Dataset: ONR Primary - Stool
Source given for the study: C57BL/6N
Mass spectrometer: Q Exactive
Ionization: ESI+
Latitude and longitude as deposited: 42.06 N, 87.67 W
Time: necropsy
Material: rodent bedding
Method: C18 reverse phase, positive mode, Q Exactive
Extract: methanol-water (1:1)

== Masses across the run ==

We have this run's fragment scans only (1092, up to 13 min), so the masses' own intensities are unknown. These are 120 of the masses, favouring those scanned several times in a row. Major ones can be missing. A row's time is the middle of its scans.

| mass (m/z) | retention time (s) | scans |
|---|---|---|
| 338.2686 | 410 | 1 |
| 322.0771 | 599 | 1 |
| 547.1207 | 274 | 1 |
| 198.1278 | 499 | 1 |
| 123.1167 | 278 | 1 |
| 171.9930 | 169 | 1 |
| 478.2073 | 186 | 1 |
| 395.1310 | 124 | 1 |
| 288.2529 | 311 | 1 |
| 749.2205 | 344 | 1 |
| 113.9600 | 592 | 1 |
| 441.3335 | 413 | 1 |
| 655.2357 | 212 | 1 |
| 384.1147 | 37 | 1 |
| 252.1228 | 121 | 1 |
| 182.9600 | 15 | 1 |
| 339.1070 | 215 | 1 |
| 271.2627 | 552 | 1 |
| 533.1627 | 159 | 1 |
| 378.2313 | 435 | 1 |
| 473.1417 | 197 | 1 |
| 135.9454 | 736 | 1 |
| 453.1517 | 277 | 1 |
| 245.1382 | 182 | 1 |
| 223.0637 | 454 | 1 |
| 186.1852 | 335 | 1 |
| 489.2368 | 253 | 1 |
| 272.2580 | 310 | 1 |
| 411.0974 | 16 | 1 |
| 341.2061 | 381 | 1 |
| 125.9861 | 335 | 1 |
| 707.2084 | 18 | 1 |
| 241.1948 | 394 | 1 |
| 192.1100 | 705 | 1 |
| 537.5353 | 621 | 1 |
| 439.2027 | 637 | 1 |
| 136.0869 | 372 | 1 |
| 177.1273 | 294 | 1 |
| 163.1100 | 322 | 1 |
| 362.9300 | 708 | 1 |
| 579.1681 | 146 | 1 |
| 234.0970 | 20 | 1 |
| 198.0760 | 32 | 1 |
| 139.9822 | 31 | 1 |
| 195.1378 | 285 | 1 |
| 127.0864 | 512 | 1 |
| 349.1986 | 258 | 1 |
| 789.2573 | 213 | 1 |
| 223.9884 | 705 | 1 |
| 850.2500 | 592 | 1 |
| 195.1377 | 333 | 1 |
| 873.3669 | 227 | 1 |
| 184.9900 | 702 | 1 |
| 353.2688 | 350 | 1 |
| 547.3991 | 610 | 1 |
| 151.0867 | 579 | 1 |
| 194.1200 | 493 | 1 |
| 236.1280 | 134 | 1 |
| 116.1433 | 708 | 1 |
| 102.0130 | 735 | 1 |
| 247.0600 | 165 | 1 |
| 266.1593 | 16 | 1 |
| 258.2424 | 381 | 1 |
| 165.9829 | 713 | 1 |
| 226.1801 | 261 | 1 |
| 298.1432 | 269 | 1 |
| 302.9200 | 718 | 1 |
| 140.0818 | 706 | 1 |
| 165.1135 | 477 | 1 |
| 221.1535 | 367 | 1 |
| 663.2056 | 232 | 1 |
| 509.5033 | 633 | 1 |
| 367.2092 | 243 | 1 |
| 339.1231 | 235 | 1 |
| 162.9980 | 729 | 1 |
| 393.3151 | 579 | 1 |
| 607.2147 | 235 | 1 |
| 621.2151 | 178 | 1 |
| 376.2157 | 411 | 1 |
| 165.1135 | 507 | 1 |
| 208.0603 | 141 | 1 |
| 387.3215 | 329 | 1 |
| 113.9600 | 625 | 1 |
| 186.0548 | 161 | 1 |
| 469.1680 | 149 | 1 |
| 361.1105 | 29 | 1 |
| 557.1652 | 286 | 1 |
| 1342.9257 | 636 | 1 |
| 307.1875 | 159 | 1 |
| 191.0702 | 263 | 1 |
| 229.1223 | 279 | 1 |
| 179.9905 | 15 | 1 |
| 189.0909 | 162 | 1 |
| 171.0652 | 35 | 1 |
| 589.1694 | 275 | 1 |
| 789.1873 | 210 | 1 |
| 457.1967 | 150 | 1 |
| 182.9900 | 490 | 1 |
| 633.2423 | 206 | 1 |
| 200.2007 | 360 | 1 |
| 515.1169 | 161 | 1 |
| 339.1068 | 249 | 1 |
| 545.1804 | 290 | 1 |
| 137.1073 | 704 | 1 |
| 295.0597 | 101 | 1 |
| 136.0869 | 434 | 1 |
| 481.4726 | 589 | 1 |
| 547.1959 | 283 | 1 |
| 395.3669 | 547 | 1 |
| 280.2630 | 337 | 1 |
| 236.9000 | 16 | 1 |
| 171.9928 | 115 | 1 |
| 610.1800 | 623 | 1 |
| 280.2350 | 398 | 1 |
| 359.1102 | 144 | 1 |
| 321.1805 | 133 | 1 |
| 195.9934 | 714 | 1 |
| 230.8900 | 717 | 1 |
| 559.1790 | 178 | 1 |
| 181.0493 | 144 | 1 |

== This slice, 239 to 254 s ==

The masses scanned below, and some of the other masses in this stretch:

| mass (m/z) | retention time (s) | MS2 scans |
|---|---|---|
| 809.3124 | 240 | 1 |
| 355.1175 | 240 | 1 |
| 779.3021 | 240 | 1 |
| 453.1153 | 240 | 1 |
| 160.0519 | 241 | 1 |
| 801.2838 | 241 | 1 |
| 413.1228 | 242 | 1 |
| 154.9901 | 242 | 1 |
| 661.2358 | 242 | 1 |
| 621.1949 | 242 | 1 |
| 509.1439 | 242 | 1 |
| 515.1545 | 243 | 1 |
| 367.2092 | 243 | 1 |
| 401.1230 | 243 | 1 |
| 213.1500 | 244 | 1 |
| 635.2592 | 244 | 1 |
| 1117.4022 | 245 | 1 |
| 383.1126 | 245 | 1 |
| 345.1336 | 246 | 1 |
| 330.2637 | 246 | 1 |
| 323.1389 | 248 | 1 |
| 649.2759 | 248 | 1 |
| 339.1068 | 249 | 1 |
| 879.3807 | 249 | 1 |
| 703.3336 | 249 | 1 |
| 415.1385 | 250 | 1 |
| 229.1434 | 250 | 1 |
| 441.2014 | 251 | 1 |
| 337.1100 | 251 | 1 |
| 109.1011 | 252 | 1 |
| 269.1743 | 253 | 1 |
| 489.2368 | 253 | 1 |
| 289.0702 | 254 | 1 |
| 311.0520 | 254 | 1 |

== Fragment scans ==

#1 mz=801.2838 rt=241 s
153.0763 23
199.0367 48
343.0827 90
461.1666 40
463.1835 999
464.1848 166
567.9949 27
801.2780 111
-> C40H46N2NaO14+; most likely C40H46N2O14 as [M+Na]+. No structure assigned. Class: Cinnamic acids and derivatives. This ion alone may not settle the call.
Annotated peaks:
199.0367 = C10H8NaO3+
343.0827 = C22H12N2NaO+
463.1835 = C24H28N2NaO6+
801.2780 = C40H46N2NaO14+ (precursor)

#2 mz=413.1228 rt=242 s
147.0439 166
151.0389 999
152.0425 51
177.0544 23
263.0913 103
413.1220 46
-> Precursor ion composition C22H21O8+; no structure assigned.
Annotated peaks:
147.0439 = C9H7O2+
151.0389 = C8H7O3+
263.0913 = C14H15O5+
413.1220 = C22H21O8+ (precursor)

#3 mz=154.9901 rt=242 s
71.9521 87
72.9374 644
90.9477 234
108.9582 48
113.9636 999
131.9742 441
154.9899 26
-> Likely inorganic or metal-containing ion.

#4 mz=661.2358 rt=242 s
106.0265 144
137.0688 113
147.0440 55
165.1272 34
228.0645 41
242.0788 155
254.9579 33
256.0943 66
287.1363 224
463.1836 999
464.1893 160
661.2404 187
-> Tentative formulas, best first: C33H38N2NaO11+ 0.08.

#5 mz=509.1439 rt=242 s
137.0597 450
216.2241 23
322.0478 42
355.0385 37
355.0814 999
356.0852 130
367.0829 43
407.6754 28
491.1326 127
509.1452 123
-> C27H25O10+; most likely C27H24O10 as [M+H]+. No structure assigned.
Annotated peaks:
137.0597 = C8H9O2+
355.0814 = C19H15O7+
491.1326 = C27H23O9+
509.1452 = C27H25O10+ (precursor)
Chance of each structure for C27H24O10 [M+H]+:
COc1cc(C2c3c(cc(OC)c(O)c3OC)-c3oc4cc(O)cc(O)c4c(=O)c3C2CO)ccc1O 0.14
other 0.86

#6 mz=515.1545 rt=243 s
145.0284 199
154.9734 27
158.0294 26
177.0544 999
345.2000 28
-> Tentative composition C26H27O11+.
Annotated peaks:
145.0284 = C9H5O2+
177.0544 = C10H9O3+

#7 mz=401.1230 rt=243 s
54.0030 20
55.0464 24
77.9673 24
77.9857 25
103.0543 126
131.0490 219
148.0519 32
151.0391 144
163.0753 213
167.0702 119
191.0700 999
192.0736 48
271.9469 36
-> C21H21O8+; most likely C21H20O8 as [M+H]+. No structure assigned.
Annotated peaks:
103.0543 = C8H7+
131.0490 = C9H7O+
151.0391 = C8H7O3+
163.0753 = C10H11O2+
167.0702 = C9H11O3+
191.0700 = C11H11O3+

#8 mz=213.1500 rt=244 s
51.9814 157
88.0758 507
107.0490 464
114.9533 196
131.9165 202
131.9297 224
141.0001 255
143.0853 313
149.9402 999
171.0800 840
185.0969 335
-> Low-mass fragments fit 143.0853 C11H11+.

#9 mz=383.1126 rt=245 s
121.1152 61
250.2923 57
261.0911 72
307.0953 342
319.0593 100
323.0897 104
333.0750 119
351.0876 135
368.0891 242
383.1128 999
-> C21H19O7+; most likely C21H18O7 as [M+H]+. No structure assigned.
Annotated peaks:
261.0911 = C18H13O2+
307.0953 = C19H15O4+
319.0593 = C19H11O5+
333.0750 = C20H13O5+
351.0876 = C20H15O6+
368.0891 = C20H16O7+•
383.1128 = C21H19O7+ (precursor)

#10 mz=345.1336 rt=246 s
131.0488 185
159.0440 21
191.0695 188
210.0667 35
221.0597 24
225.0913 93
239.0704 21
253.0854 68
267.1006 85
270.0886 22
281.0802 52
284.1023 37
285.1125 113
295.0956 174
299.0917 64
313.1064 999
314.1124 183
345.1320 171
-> Ion formula C19H21O6+; adduct and structure open.
Annotated peaks:
131.0488 = C9H7O+
191.0695 = C11H11O3+
225.0913 = C15H13O2+
253.0854 = C16H13O3+
267.1006 = C17H15O3+
281.0802 = C17H13O4+
285.1125 = C17H17O4+
295.0956 = C18H15O4+
299.0917 = C17H15O5+
313.1064 = C18H17O5+
345.1320 = C19H21O6+ (precursor)

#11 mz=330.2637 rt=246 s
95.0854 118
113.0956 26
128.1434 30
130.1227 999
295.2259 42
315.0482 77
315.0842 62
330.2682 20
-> Ion formula C18H36NO4+; adduct and structure open.
Annotated peaks:
95.0854 = C7H11+
130.1227 = C7H16NO+
295.2259 = C18H31O3+

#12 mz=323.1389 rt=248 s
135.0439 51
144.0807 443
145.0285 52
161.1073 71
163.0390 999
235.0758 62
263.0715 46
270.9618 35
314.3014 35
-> C19H19N2O3+; most likely C19H18N2O3 as [M+H]+. No structure assigned. Class: Indoles and derivatives.
Annotated peaks:
135.0439 = C8H7O2+
144.0807 = C10H10N+
145.0285 = C9H5O2+
161.1073 = C10H13N2+
163.0390 = C9H7O3+
235.0758 = C16H11O2+
Chance of each structure for C19H18N2O3 [M+H]+:
O=C(C=Cc1ccc(O)c(O)c1)NCCc1c[nH]c2ccccc12 0.24
O=C(C=Cc1ccc(O)c(O)c1)NCCc1cc2ccccc2[nH]1 0.08
other 0.68

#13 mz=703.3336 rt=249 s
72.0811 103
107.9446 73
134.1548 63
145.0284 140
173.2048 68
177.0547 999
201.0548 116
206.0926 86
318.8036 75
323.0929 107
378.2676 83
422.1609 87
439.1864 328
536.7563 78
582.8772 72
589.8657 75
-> C38H47N4O9+; most likely C38H46N4O9 as [M+H]+. No structure assigned.
Annotated peaks:
72.0811 = C4H10N+
145.0284 = C9H5O2+
177.0547 = C10H9O3+
201.0548 = C12H9O3+
206.0926 = C10H12N3O2+
323.0929 = C20H11N4O+
422.1609 = C24H24NO6+
439.1864 = C24H27N2O6+

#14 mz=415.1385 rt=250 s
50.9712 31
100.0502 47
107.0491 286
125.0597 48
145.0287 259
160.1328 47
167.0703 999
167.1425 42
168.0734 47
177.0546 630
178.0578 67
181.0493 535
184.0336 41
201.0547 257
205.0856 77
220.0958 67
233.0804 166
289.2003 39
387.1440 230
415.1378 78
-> Ion formula C22H23O8+; adduct and structure open.
Annotated peaks:
107.0491 = C7H7O+
125.0597 = C7H9O2+
145.0287 = C9H5O2+
167.0703 = C9H11O3+
177.0546 = C10H9O3+
181.0493 = C9H9O4+
201.0547 = C12H9O3+
205.0856 = C12H13O3+
233.0804 = C13H13O4+
387.1440 = C21H23O7+
415.1378 = C22H23O8+ (precursor)
Chance of each structure for C22H22O8 [M+H]+:
COc1cc(C=C(C=O)C(C=O)=Cc2cc(OC)c(O)c(OC)c2)cc(OC)c1O 0.25
other 0.75

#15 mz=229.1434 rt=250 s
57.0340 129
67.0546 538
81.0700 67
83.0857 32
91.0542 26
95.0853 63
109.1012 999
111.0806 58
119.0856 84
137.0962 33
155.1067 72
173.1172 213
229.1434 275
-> C12H21O4+; most likely C12H20O4 as [M+H]+. No structure assigned.
Annotated peaks:
57.0340 = C3H5O+
67.0546 = C5H7+
81.0700 = C6H9+
95.0853 = C7H11+
109.1012 = C8H13+
111.0806 = C7H11O+
119.0856 = C9H11+
155.1067 = C9H15O2+
173.1172 = C9H17O3+
229.1434 = C12H21O4+ (precursor)

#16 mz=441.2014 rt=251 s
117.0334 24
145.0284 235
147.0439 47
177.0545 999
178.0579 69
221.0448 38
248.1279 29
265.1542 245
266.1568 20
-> [M+H]+ of C24H28N2O6. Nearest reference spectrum Diferuloyl putrescine, COc1cc(C=CC(=O)NCCCCNC(=O)C=Cc2ccc(O)c(OC)c2)ccc1O; the fit is partial, so an isomer is as likely. Belongs to Phenols.
Annotated peaks:
117.0334 = C8H5O+
145.0284 = C9H5O2+
177.0545 = C10H9O3+
248.1279 = C14H18NO3+
265.1542 = C14H21N2O3+

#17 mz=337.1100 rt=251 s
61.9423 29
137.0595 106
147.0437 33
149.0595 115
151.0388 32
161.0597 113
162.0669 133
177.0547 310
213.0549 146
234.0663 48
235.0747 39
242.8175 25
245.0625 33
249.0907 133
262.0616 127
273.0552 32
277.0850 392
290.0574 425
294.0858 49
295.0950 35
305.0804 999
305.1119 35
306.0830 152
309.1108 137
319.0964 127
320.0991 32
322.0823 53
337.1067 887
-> Probably not a sample metabolite as such: calcium adduct ion, CaC17H19N3O2+.

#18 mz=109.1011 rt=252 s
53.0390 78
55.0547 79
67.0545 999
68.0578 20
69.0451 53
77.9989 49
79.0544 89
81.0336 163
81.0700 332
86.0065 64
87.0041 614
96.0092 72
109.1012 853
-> Ion formula C8H13+; adduct and structure open.
Annotated peaks:
53.0390 = C4H5+
55.0547 = C4H7+
67.0545 = C5H7+
79.0544 = C6H7+
81.0700 = C6H9+
109.1012 = C8H13+ (precursor)

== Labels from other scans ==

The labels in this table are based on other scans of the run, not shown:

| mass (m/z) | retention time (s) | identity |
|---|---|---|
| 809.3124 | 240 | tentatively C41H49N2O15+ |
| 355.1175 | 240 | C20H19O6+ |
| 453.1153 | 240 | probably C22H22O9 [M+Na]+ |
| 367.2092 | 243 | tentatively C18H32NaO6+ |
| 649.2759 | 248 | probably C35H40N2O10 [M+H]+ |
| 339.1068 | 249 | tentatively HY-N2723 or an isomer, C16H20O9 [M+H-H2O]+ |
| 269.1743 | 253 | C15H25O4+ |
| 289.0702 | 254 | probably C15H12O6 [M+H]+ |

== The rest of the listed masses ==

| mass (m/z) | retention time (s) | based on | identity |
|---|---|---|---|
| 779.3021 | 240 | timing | probably [M+H]+ of the molecule that gives 801.2838 (C40H46N2O14) |
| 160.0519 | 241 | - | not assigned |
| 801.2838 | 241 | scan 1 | probably C40H46N2O14 [M+Na]+ |
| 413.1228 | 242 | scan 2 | C22H21O8+ |
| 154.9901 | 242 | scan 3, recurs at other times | probably an inorganic or metal-containing ion (perhaps background, or a peak's tail) |
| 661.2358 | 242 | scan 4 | not assigned |
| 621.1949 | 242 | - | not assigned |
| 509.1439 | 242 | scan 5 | probably C27H24O10 [M+H]+ |
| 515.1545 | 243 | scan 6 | tentatively C26H27O11+ |
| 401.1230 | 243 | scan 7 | probably C21H20O8 [M+H]+ |
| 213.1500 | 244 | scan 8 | not assigned |
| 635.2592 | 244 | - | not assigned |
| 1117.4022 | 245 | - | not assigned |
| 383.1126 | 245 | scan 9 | probably C21H18O7 [M+H]+ |
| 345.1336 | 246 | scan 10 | C19H21O6+ |
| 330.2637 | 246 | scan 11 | C18H36NO4+ |
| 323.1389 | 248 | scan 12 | probably C19H18N2O3 [M+H]+ |
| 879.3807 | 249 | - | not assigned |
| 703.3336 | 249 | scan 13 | probably C38H46N4O9 [M+H]+ |
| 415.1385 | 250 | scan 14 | C22H23O8+ |
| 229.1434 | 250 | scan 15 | probably C12H20O4 [M+H]+ |
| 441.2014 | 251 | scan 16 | tentatively Diferuloyl putrescine or an isomer, C24H28N2O6 [M+H]+ |
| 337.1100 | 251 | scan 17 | probably a calcium adduct ion |
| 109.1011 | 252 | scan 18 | C8H13+ |
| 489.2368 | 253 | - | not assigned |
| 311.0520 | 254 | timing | probably [M+Na]+ of the molecule that gives 289.0702 (C15H12O6) |

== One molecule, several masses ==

- At 241 s, 2 masses probably come from one molecule, C40H46N2O14: 801.2838 [M+Na]+ and 779.3021 [M+H]+.
- At 254 s, 2 masses probably come from one molecule, C15H12O6: 289.0702 [M+H]+ and 311.0520 [M+Na]+.